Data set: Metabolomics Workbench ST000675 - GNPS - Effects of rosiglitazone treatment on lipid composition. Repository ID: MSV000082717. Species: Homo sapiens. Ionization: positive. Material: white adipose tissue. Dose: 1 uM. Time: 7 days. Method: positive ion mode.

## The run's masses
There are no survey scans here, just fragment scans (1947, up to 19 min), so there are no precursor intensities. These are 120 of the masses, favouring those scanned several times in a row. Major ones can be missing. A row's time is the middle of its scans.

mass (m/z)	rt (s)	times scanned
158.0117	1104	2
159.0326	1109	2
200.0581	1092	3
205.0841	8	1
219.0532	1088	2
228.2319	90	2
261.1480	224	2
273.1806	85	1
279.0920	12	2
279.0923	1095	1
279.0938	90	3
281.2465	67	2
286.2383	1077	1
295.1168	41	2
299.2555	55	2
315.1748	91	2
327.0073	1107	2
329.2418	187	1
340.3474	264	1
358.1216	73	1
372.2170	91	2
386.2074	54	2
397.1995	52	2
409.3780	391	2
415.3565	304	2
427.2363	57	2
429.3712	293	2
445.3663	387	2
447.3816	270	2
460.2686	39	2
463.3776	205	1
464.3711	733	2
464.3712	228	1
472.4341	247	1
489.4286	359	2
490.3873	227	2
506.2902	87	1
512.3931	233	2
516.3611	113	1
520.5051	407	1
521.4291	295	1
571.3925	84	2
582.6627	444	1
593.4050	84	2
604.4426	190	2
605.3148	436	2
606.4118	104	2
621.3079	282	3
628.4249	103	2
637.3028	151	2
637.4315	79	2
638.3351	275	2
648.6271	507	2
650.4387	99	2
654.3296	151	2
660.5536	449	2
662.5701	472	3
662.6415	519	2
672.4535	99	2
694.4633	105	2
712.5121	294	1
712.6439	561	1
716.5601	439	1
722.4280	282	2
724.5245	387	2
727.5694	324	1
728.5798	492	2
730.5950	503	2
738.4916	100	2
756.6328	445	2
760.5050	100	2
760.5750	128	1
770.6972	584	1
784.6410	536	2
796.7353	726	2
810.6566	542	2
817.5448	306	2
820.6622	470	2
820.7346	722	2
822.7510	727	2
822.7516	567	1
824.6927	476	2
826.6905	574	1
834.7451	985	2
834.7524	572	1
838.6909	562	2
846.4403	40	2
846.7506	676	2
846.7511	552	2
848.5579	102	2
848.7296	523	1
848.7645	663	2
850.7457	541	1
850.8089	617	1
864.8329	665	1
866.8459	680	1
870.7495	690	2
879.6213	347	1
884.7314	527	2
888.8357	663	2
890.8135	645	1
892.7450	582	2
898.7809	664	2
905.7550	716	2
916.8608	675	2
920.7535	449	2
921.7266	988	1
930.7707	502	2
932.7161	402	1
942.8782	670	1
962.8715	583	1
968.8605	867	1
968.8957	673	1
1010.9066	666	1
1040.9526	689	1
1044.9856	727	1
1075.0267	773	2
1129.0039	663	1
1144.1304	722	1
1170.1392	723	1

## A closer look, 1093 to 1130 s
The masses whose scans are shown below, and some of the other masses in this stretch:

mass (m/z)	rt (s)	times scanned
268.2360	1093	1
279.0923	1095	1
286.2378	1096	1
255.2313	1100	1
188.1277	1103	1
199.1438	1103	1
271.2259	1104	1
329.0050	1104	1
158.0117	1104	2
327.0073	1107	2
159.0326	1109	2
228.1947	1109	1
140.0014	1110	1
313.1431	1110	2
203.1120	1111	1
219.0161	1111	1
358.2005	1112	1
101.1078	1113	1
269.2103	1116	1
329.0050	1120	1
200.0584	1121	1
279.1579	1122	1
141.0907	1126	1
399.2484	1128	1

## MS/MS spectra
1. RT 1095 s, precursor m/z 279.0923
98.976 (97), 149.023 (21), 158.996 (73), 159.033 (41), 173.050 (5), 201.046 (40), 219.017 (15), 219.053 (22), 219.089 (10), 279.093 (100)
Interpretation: Composition C18H16OP+; not identified further. Some main peaks are unassigned, so the spectrum may be mixed.

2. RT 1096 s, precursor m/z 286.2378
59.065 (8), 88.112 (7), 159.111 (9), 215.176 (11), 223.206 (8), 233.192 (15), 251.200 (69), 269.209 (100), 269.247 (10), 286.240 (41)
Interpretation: Fragments with one fitting formula: 88.112 C5H14N+.

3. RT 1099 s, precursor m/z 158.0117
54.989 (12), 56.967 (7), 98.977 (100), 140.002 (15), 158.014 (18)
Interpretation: Likely inorganic or metal-containing ion. Estimated probability 0.80.

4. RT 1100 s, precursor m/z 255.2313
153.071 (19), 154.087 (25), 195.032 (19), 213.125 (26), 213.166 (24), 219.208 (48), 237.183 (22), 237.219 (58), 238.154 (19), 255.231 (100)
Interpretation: No annotation.

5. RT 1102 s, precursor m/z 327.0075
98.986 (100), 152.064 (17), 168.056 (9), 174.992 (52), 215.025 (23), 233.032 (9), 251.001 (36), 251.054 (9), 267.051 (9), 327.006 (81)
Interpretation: Ion C9H19Cl3O4P+, likely [M+H]+ of C9H18Cl3O4P; structure open.

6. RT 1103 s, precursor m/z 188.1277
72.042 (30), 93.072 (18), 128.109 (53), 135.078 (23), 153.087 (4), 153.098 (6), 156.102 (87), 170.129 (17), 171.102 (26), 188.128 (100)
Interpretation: Composition C9H18NO3+; not identified further. This scan alone may not settle the call.

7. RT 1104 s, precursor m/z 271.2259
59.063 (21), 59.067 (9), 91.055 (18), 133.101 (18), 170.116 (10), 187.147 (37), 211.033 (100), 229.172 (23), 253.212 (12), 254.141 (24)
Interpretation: Unknown.

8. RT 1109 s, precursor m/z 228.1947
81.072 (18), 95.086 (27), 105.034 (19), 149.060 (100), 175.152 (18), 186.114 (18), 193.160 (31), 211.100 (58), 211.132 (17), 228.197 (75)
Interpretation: Ion formula probably C13H26NO2+. This scan alone may not settle the call.

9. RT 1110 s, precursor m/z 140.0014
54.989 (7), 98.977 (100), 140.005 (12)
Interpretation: Likely inorganic or metal-containing ion. Estimated probability 0.80.

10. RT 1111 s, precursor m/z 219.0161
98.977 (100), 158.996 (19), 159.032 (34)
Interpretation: Likely metal adduct ion. Estimated probability 0.66.

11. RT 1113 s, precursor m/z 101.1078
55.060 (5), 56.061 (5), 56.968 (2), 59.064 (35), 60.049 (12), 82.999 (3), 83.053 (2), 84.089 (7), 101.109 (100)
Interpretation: Ion formula probably C5H13N2+. Possibly formed in the source.

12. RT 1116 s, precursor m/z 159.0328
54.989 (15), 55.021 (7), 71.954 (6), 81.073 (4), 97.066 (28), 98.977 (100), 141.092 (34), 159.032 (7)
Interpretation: Likely inorganic or metal-containing ion. This scan alone may not settle the call. Estimated probability 0.61.

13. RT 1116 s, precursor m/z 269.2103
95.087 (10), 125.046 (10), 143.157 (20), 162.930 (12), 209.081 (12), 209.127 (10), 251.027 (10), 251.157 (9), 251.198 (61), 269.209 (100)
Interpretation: Ion formula probably C16H29O3+.

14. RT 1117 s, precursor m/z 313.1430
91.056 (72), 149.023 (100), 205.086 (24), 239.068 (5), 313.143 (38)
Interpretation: [M+H]+ of C19H20O4; probably Benzyl butyl phthalate, CCCCOC(=O)c1ccccc1C(=O)OCc1ccccc1 or a near isomer. Estimated probability 0.81. Likely class: Benzene and substituted derivatives.
Chance of each structure for C19H20O4 [M+H]+: Benzyl butyl phthalate, CCCCOC(=O)c1ccccc1C(=O)OCc1ccccc1, p=45%; not listed, p=55%
Assigned peaks: 91.056 C7H7+; 149.023 C8H5O3+; 205.086 C12H13O3+; 313.143 precursor

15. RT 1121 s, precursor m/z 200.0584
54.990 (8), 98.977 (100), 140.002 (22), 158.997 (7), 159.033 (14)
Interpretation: Likely calcium adduct ion: CaC7H14NO3+. Estimated probability 0.58.

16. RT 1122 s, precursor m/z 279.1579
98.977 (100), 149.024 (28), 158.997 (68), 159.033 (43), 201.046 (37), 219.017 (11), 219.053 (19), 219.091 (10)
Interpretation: Likely calcium adduct ion: CaC10H27N2O4+. Estimated probability 0.73.

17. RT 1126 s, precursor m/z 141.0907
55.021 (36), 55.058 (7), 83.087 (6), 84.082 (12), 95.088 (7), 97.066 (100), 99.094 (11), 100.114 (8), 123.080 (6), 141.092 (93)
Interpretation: Fragments with one fitting formula: 84.082 C5H10N+, 83.087 C6H11+.

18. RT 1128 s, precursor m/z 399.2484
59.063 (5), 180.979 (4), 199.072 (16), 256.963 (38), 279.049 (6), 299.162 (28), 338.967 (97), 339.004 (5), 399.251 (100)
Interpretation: Ion formula probably C18H40O7P+.

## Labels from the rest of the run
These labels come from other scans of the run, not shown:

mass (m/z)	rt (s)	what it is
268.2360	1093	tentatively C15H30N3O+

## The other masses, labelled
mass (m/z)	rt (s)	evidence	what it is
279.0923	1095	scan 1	probably C18H16OP+ (the spectrum may be mixed)
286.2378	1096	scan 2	unlabelled
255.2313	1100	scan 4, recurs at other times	unlabelled (perhaps background, or a peak's tail)
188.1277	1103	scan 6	probably C9H18NO3+
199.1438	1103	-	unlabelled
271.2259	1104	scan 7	unlabelled
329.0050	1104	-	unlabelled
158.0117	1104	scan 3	probably an inorganic or metal-containing ion
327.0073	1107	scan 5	probably C9H18Cl3O4P [M+H]+
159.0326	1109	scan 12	probably an inorganic or metal-containing ion
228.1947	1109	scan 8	tentatively C13H26NO2+
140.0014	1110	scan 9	probably an inorganic or metal-containing ion
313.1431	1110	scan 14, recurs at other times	likely Benzyl butyl phthalate or an isomer, C19H20O4 [M+H]+, usually a lab contaminant (perhaps background, or a peak's tail)
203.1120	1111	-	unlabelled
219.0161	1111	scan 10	probably a metal adduct ion
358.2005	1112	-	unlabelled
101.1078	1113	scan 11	tentatively C5H13N2+
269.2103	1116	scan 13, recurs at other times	tentatively C16H29O3+ (perhaps background, or a peak's tail)
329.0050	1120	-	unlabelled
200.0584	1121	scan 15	probably a calcium adduct ion
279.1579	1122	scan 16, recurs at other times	probably a calcium adduct ion (perhaps background, or a peak's tail)
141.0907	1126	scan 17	unlabelled
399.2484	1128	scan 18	tentatively C18H40O7P+